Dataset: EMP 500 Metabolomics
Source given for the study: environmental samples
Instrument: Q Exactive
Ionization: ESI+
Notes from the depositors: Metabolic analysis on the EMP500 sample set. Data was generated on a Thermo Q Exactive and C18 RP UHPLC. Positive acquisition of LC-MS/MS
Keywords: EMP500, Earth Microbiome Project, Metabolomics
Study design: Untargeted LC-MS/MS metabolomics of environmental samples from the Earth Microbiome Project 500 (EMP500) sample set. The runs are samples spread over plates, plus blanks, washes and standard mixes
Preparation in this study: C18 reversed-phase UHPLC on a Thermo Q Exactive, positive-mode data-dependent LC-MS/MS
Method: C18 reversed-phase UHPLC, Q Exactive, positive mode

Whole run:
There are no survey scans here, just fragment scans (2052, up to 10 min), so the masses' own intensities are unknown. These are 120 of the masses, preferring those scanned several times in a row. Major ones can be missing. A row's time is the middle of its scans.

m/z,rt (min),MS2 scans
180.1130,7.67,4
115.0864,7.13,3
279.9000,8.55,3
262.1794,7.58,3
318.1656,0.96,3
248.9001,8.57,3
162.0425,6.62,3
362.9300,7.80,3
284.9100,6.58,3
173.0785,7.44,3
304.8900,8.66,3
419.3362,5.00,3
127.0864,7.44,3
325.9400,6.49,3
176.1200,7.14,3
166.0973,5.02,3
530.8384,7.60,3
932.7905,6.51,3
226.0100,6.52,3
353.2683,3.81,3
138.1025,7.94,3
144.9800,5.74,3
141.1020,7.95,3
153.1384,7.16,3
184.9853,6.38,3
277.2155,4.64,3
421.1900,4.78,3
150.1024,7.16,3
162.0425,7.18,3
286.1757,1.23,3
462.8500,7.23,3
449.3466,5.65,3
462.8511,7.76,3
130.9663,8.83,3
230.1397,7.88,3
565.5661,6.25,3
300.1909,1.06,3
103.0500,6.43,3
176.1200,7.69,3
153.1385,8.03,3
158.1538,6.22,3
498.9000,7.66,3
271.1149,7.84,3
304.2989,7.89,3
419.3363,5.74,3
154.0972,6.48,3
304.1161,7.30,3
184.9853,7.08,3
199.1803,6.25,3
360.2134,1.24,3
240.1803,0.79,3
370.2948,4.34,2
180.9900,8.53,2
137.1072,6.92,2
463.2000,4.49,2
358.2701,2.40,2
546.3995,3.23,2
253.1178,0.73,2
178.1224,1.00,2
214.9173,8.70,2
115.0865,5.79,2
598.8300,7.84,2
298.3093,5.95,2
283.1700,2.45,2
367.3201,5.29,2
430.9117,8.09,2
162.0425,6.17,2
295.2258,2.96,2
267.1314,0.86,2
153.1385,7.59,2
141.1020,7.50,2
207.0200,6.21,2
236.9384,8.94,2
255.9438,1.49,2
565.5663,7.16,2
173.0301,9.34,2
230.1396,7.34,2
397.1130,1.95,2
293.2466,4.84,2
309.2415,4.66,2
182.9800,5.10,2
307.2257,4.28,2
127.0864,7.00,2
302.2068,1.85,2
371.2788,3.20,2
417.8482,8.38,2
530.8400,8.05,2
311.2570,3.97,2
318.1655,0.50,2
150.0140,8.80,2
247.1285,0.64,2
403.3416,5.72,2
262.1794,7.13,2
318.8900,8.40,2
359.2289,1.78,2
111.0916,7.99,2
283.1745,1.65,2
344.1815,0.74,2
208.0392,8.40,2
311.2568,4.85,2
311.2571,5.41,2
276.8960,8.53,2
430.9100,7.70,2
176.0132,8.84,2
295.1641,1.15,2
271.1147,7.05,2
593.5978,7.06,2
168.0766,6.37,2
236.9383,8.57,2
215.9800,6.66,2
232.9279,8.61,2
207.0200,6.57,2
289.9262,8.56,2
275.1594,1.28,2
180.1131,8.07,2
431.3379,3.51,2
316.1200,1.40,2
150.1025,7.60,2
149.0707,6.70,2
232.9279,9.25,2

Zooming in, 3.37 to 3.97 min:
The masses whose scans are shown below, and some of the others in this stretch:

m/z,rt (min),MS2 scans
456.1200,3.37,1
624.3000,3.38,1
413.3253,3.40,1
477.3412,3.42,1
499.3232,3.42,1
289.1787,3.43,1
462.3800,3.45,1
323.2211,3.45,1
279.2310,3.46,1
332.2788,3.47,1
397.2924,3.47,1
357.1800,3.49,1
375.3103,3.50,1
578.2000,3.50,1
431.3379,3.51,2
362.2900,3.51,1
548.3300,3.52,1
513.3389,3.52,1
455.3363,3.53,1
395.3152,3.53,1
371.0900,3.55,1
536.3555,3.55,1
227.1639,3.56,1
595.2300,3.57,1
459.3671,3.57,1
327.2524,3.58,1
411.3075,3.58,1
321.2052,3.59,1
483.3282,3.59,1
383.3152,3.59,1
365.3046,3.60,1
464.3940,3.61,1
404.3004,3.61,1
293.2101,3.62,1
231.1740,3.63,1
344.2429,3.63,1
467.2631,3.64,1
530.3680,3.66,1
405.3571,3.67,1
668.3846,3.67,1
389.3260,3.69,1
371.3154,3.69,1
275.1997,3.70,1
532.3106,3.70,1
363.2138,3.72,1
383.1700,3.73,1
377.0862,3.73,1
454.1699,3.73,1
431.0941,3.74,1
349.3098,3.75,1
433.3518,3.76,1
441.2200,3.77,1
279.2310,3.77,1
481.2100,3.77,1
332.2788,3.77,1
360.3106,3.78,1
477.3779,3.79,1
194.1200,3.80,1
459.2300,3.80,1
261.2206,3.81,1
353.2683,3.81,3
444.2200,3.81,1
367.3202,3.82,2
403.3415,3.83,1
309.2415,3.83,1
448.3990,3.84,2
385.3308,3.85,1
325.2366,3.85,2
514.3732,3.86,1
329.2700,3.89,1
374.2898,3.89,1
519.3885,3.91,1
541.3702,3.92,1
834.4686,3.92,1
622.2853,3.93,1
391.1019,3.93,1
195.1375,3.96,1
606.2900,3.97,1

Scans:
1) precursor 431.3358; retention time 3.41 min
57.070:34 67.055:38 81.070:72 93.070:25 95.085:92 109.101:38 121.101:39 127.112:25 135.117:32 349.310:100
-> Ion formula probably C24H47O6+.
Assigned peaks:
349.310 C23H41O2+
135.117 C10H15+
127.112 C8H15O+
121.101 C9H13+
109.101 C8H13+
95.085 C7H11+
93.070 C7H9+
81.070 C6H9+
67.055 C5H7+
57.070 C4H9+

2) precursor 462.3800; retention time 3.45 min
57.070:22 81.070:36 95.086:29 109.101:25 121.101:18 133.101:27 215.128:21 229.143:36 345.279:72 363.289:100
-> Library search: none. Tentative formulas, best first: C25H52NO6+ 0.30. Small ions: 133.101 C10H13+, 121.101 C9H13+, 109.101 C8H13+, 95.086 C7H11+, 81.070 C6H9+, 57.070 C4H9+.

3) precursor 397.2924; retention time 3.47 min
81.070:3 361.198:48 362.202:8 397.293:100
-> Composition C21H42NaO5+; not identified further. This ion alone may not settle the call.

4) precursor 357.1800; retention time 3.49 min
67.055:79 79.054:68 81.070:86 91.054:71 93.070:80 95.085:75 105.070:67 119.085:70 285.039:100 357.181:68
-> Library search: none. No confident formula. Small ions: 119.085 C9H11+, 105.070 C8H9+, 95.085 C7H11+, 93.070 C7H9+, 91.054 C7H7+, 81.070 C6H9+, 79.054 C6H7+, 67.055 C5H7+.

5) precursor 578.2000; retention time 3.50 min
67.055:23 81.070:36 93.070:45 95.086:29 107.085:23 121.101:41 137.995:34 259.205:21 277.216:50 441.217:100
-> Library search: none. No confident formula. Small ions: 121.101 C9H13+, 107.085 C8H11+, 95.086 C7H11+, 93.070 C7H9+, 81.070 C6H9+, 67.055 C5H7+.

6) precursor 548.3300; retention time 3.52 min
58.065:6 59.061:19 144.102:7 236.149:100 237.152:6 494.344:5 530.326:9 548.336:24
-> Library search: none. No confident formula. Small ions: 59.061 C2H7N2+, 58.065 C3H8N+.

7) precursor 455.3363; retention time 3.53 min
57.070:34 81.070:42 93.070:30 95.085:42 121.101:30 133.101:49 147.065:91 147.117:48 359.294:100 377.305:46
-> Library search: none. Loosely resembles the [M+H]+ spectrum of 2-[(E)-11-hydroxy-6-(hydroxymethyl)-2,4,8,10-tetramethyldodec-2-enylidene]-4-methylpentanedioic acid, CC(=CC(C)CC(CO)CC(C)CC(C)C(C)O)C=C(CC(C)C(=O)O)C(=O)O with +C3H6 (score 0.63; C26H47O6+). Tentative formulas, best first: C26H47O6+ 0.86. Top candidate: [M+H]+ of C26H46O6. If C26H47O6+: fragment formulas: 377.305 C24H41O3+, 359.294 C24H39O2+, 147.117 C11H15+, 147.065 C6H11O4+, 133.101 C10H13+, 121.101 C9H13+, 95.085 C7H11+, 93.070 C7H9+, 81.070 C6H9+, 57.070 C4H9+.

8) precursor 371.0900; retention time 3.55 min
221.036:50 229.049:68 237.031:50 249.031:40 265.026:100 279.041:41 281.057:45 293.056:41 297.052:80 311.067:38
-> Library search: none. Tentative formulas, best first: C21H16NaO5+ 0.45.

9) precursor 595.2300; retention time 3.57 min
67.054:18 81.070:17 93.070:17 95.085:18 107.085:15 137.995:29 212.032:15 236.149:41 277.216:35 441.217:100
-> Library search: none. No confident formula. Small ions: 107.085 C8H11+, 95.085 C7H11+, 93.070 C7H9+, 81.070 C6H9+, 67.054 C5H7+.

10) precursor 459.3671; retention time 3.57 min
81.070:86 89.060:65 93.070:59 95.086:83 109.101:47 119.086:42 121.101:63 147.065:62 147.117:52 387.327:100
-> Tentatively the lipid FA 26:1;O4 (C26H50O6, [M+H]+).
Assigned peaks:
387.327 C26H43O2+
147.117 C11H15+
147.065 C6H11O4+
121.101 C9H13+
119.086 C9H11+
109.101 C8H13+
95.086 C7H11+
93.070 C7H9+
81.070 C6H9+

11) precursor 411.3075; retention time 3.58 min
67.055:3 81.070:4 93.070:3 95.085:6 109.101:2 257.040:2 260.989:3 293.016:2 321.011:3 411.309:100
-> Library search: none. No confident formula. Small ions: 109.101 C8H13+, 95.085 C7H11+, 93.070 C7H9+, 81.070 C6H9+, 67.055 C5H7+.

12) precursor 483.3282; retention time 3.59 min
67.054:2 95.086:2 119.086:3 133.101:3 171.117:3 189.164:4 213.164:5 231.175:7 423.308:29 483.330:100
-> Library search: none. Tentative formulas, best first: C27H47O7+ 0.16. Precursor loses C2H4O2 to 423.308. Small ions: 171.117 C13H15+, 133.101 C10H13+, 119.086 C9H11+, 95.086 C7H11+, 67.054 C5H7+.

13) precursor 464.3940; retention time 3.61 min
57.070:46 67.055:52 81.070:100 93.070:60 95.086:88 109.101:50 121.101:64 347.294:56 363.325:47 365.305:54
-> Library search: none. Tentative formulas, best first: C25H54NO6+ 0.82. Top candidate: [M+NH4]+ of C25H50O6. If C25H54NO6+: fragments: 365.305 C23H41O3+, 363.325 C24H43O2+, 347.294 C23H39O2+, 121.101 C9H13+, 109.101 C8H13+, 95.086 C7H11+, 93.070 C7H9+, 81.070 C6H9+, 67.055 C5H7+, 57.070 C4H9+.

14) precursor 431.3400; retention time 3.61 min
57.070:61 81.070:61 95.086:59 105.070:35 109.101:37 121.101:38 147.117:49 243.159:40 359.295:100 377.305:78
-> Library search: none. No confident formula. Small ions: 147.117 C11H15+, 121.101 C9H13+, 109.101 C8H13+, 105.070 C8H9+, 95.086 C7H11+, 81.070 C6H9+, 57.070 C4H9+.

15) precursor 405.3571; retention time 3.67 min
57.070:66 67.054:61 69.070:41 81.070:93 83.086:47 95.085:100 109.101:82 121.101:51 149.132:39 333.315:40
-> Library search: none. Tentative formulas, best first: C23H49O5+ 0.56. Top candidate: [M+H]+ of C23H48O5. If C23H49O5+: assigned product ions: 333.315 C23H41O+, 149.132 C11H17+, 121.101 C9H13+, 109.101 C8H13+, 95.085 C7H11+, 83.086 C6H11+, 81.070 C6H9+, 69.070 C5H9+, 67.054 C5H7+, 57.070 C4H9+.

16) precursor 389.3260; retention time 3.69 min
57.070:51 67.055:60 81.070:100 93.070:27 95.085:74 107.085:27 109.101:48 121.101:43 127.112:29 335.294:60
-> C22H45O5+; most likely C22H44O5 as [M+H]+. No structure assigned.
Assigned peaks:
335.294 C22H39O2+ (loss of 3 H2O)
127.112 C8H15O+
121.101 C9H13+
109.101 C8H13+
107.085 C8H11+
95.085 C7H11+
93.070 C7H9+
81.070 C6H9+
67.055 C5H7+
57.070 C4H9+

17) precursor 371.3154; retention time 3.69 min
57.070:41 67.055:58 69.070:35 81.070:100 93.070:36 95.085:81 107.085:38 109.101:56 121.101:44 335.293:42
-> Comes out with scan 16, and the two masses fit one molecule, C22H44O5, as [M+H]+ there and [M+H-H2O]+ here. The ion is then C22H43O4+.
Assigned peaks:
335.293 C22H39O2+ (loss of 2 H2O)
121.101 C9H13+
109.101 C8H13+
107.085 C8H11+
95.085 C7H11+
93.070 C7H9+
81.070 C6H9+
69.070 C5H9+
67.055 C5H7+
57.070 C4H9+

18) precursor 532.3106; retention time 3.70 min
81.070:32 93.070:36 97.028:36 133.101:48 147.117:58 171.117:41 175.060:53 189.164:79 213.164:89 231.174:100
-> C26H46NO10+; most likely C26H42O10 as [M+NH4]+. No structure assigned.
Assigned peaks:
231.174 C16H23O+
213.164 C16H21+
189.164 C14H21+
175.060 C7H11O5+
171.117 C13H15+
147.117 C11H15+
133.101 C10H13+
97.028 C5H5O2+
93.070 C7H9+
81.070 C6H9+

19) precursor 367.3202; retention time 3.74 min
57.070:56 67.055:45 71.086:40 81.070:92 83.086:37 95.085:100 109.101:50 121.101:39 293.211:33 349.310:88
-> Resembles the [M+H]+ spectrum of FA 22:1 (m/z 339.3258); the precursor differs by +CO. (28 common, 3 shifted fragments) Ion C23H43O3+, neutral C23H42O3. Treat the relationship as a lead only.
Assigned peaks:
349.310 C23H41O2+ (loss of H2O)
121.101 C9H13+
109.101 C8H13+
95.085 C7H11+
83.086 C6H11+
81.070 C6H9+
71.086 C5H11+
67.055 C5H7+
57.070 C4H9+

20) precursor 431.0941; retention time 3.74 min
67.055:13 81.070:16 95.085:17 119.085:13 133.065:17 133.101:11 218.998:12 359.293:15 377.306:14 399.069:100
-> Ion formula probably C19H20NaO10+.
Assigned peaks:
399.069 C18H16NaO9+ (loss of CH4O)
133.101 C10H13+
133.065 C9H9O+
119.085 C9H11+
95.085 C7H11+
81.070 C6H9+
67.055 C5H7+

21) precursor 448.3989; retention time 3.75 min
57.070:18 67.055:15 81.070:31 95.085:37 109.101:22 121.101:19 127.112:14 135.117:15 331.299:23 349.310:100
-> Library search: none. Tentative formulas, best first: C25H54NO5+ 0.83. Top candidate: [M+NH4]+ of C25H50O5. If C25H54NO5+: fragments: 349.310 C23H41O2+, 331.299 C23H39O+, 135.117 C10H15+, 127.112 C8H15O+, 121.101 C9H13+, 109.101 C8H13+, 95.085 C7H11+, 81.070 C6H9+, 67.055 C5H7+, 57.070 C4H9+.

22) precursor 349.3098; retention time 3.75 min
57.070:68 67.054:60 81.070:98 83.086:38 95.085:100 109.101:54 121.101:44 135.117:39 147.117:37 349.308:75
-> Appears at about the same time as scan 19, and together they fit one molecule, C23H42O3, as [M+H]+ there and [M+H-H2O]+ here. That would make the ion C23H41O2+.
Assigned peaks:
349.308 C23H41O2+ precursor
147.117 C11H15+
135.117 C10H15+
121.101 C9H13+
109.101 C8H13+
95.085 C7H11+
83.086 C6H11+
81.070 C6H9+
67.054 C5H7+
57.070 C4H9+

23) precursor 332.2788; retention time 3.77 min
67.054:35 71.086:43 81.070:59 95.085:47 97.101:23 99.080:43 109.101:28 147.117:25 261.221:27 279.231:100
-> C18H38NO4+; most likely C18H34O4 as [M+NH4]+. No structure assigned.
Assigned peaks:
279.231 C18H31O2+ (loss of 2 H2O + NH3)
261.221 C18H29O+
147.117 C11H15+
109.101 C8H13+
99.080 C6H11O+
97.101 C7H13+
95.085 C7H11+
81.070 C6H9+
71.086 C5H11+
67.054 C5H7+

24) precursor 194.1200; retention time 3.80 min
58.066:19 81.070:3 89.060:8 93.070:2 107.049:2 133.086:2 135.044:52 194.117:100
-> C11H16NO2+; most likely C11H15NO2 as [M+H]+. No structure assigned.
Candidates for C11H15NO2 [M+H]+, with the chance of each:
Butyl 4-aminobenzoate, CCCCOC(=O)c1ccc(N)cc1: 20%
pentyl pyridine-4-carboxylate, CCCCCOC(=O)c1ccncc1: 4%
something else: 76%
Assigned peaks:
194.117 C11H16NO2+ precursor
135.044 C8H7O2+ (loss of C3H9N)
107.049 C7H7O+ (loss of C4H9NO)
93.070 C7H9+ (loss of C4H7NO2)
81.070 C6H9+ (loss of C5H7NO2)
58.066 C3H8N+ (loss of C8H8O2)

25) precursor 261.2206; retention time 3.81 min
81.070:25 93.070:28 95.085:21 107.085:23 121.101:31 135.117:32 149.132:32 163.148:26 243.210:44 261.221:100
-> Composition C18H29O+; not identified further. Class: Fatty Acyls.
Assigned peaks:
261.221 C18H29O+ precursor
243.210 C18H27+ (loss of H2O)
163.148 C12H19+ (loss of C6H10O)
149.132 C11H17+ (loss of C7H12O)
135.117 C10H15+ (loss of C8H14O)
121.101 C9H13+ (loss of C9H16O)
107.085 C8H11+ (loss of C10H18O)
95.085 C7H11+ (loss of C11H18O)
93.070 C7H9+ (loss of C11H20O)
81.070 C6H9+ (loss of C12H20O)

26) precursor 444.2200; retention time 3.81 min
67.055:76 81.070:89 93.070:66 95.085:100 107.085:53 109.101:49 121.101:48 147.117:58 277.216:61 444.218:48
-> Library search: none. Tentative formulas, best first: C21H34NO9+ 0.24. Small ions: 147.117 C11H15+, 121.101 C9H13+, 109.101 C8H13+, 107.085 C8H11+, 95.085 C7H11+, 93.070 C7H9+, 81.070 C6H9+, 67.055 C5H7+.

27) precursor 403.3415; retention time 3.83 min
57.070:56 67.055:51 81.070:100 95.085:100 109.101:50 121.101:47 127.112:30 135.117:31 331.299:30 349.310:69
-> C23H47O5+; most likely C23H46O5 as [M+H]+. No structure assigned. Class: Fatty Acyls.
Assigned peaks:
349.310 C23H41O2+ (loss of 3 H2O)
331.299 C23H39O+
135.117 C10H15+
127.112 C8H15O+
121.101 C9H13+
109.101 C8H13+
95.085 C7H11+
81.070 C6H9+
67.055 C5H7+
57.070 C4H9+

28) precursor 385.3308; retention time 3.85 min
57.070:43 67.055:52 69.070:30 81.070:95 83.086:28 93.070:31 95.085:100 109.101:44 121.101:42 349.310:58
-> Appears at about the same time as scan 27, and together they fit one molecule, C23H46O5, as [M+H]+ there and [M+H-H2O]+ here. So this ion is probably C23H45O4+.
Assigned peaks:
121.101 C9H13+
109.101 C8H13+
95.085 C7H11+
93.070 C7H9+
83.086 C6H11+
81.070 C6H9+
69.070 C5H9+
67.055 C5H7+
57.070 C4H9+

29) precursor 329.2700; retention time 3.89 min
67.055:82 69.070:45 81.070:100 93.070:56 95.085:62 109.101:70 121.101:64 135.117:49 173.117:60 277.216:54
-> Composition C19H37O4+; not identified further.
Assigned peaks:
277.216 C18H29O2+
173.117 C9H17O3+ (loss of C10H20O)
135.117 C10H15+
121.101 C9H13+
109.101 C8H13+
95.085 C7H11+
93.070 C7H9+
81.070 C6H9+
69.070 C5H9+
67.055 C5H7+

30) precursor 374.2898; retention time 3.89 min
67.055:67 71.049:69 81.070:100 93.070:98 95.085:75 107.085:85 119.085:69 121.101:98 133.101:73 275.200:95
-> C20H40NO5+; most likely C20H36O5 as [M+NH4]+. No structure assigned.
Assigned peaks:
275.200 C18H27O2+
133.101 C10H13+
121.101 C9H13+
119.085 C9H11+
107.085 C8H11+
95.085 C7H11+
93.070 C7H9+
81.070 C6H9+
71.049 C4H7O+
67.055 C5H7+

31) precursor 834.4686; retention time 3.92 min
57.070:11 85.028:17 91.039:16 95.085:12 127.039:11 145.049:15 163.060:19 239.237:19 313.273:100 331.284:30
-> C37H72NO19+; most likely C37H68O19 as [M+NH4]+. No structure assigned. Class: Glycerolipids.
Assigned peaks:
331.284 C19H39O4+
313.273 C19H37O3+
239.237 C16H31O+
163.060 C6H11O5+
145.049 C6H9O4+
127.039 C6H7O3+
95.085 C7H11+
91.039 C3H7O3+
85.028 C4H5O2+
57.070 C4H9+

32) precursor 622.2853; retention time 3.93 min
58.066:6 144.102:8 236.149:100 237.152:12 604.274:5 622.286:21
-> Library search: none. Tentative formulas, best first: C31H44NO12+ 0.72; C26H49NNaO12S+ 0.13. Top candidate: [M+H]+ of C31H43NO12. If C31H44NO12+: peaks explained: 604.274 C31H42NO11+, 236.149 C10H22NO5+, 144.102 C7H14NO2+, 58.066 C3H8N+.

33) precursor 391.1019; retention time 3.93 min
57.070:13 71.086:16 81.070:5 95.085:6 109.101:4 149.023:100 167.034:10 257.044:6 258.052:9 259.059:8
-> Ion formula probably C19H19O9+.
Assigned peaks:
259.059 C14H11O5+ (loss of C5H8O4)
257.044 C14H9O5+ (loss of C5H10O4)
167.034 C8H7O4+
149.023 C8H5O3+
109.101 C8H13+
95.085 C7H11+
81.070 C6H9+
71.086 C5H11+
57.070 C4H9+

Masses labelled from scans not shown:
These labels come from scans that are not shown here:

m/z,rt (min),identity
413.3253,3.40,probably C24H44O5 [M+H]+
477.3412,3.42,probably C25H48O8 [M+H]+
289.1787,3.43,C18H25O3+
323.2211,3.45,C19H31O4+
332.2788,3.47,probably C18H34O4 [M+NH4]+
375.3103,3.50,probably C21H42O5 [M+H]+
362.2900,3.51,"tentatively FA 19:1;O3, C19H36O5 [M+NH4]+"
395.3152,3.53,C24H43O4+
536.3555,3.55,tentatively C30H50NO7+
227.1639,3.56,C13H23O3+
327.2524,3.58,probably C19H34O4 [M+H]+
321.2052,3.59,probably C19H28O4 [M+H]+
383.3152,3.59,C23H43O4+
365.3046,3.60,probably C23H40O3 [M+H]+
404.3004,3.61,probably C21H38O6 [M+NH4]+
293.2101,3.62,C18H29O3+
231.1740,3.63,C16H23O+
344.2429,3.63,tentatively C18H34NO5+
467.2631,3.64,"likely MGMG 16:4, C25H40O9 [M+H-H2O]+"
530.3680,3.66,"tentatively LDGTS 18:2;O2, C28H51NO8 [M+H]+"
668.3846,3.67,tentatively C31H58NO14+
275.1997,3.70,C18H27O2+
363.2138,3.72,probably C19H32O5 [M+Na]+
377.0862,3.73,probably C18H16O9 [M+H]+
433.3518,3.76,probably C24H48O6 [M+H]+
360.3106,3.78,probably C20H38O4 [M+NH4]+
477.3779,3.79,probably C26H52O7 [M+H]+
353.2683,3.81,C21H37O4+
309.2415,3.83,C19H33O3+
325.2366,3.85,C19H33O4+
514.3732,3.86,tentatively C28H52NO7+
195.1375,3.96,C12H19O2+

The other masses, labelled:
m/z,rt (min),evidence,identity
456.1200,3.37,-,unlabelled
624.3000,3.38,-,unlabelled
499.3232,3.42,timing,probably [M+Na]+ of the molecule that gives 477.3412 (C25H48O8)
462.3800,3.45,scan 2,unlabelled
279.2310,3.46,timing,probably [M+H-2H2O]+ of the molecule that gives 332.2788 (C18H34O4)
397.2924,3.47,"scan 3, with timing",probably [M+Na]+ of the molecule that gives 375.3103 (C21H42O5)
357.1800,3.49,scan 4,unlabelled
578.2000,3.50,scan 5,unlabelled
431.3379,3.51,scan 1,tentatively C24H47O6+
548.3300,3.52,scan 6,unlabelled
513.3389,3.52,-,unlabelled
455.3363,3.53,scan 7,unlabelled
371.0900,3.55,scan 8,unlabelled
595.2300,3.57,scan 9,unlabelled
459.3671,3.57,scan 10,"tentatively FA 26:1;O4, C26H50O6 [M+H]+"
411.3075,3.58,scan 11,unlabelled
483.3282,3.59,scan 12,unlabelled
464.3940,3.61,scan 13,unlabelled
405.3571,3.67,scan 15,unlabelled
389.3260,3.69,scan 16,probably C22H44O5 [M+H]+
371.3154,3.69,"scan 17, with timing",probably [M+H-H2O]+ of the molecule that gives 389.3260 (C22H44O5)
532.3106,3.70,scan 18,probably C26H42O10 [M+NH4]+
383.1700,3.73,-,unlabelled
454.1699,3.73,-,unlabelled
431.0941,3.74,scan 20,tentatively C19H20NaO10+
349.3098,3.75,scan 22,C23H41O2+
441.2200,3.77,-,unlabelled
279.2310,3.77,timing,probably [M+H-2H2O]+ of the molecule that gives 332.2788 (C18H34O4)
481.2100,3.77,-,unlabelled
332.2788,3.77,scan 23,probably C18H34O4 [M+NH4]+
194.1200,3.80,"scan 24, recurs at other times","probably C11H15NO2 [M+H]+ (perhaps background, or a peak's tail)"
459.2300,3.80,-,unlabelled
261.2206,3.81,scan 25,C18H29O+
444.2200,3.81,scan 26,unlabelled
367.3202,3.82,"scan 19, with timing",probably [M+H-2H2O]+ of the molecule that gives 403.3415 (C23H46O5)
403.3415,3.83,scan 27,probably C23H46O5 [M+H]+
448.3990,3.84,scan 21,unlabelled
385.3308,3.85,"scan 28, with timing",probably [M+H-H2O]+ of the molecule that gives 403.3415 (C23H46O5)
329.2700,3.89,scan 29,C19H37O4+
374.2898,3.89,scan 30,probably C20H36O5 [M+NH4]+
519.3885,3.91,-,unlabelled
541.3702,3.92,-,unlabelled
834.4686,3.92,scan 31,probably C37H68O19 [M+NH4]+
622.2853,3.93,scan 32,unlabelled
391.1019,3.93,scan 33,tentatively C19H19O9+
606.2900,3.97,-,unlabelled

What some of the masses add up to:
- At 3.42 min, 2 masses probably come from one molecule, C25H48O8: 477.3412 [M+H]+ and 499.3232 [M+Na]+.
- At 3.47 min, 2 masses probably come from one molecule, C18H34O4: 332.2788 [M+NH4]+ and 279.2310 [M+H-2H2O]+.
- At 3.50 min, 2 masses probably come from one molecule, C21H42O5: 375.3103 [M+H]+ and 397.2924 [M+Na]+.
- At 3.69 min, 2 masses probably come from one molecule, C22H44O5: 389.3260 [M+H]+ and 371.3154 [M+H-H2O]+.
- At 3.77 min, 2 masses probably come from one molecule, C18H34O4: 332.2788 [M+NH4]+ and 279.2310 [M+H-2H2O]+.
- At 3.83 min, 3 masses probably come from one molecule, C23H46O5: 403.3415 [M+H]+, 385.3308 [M+H-H2O]+ and 367.3202 [M+H-2H2O]+.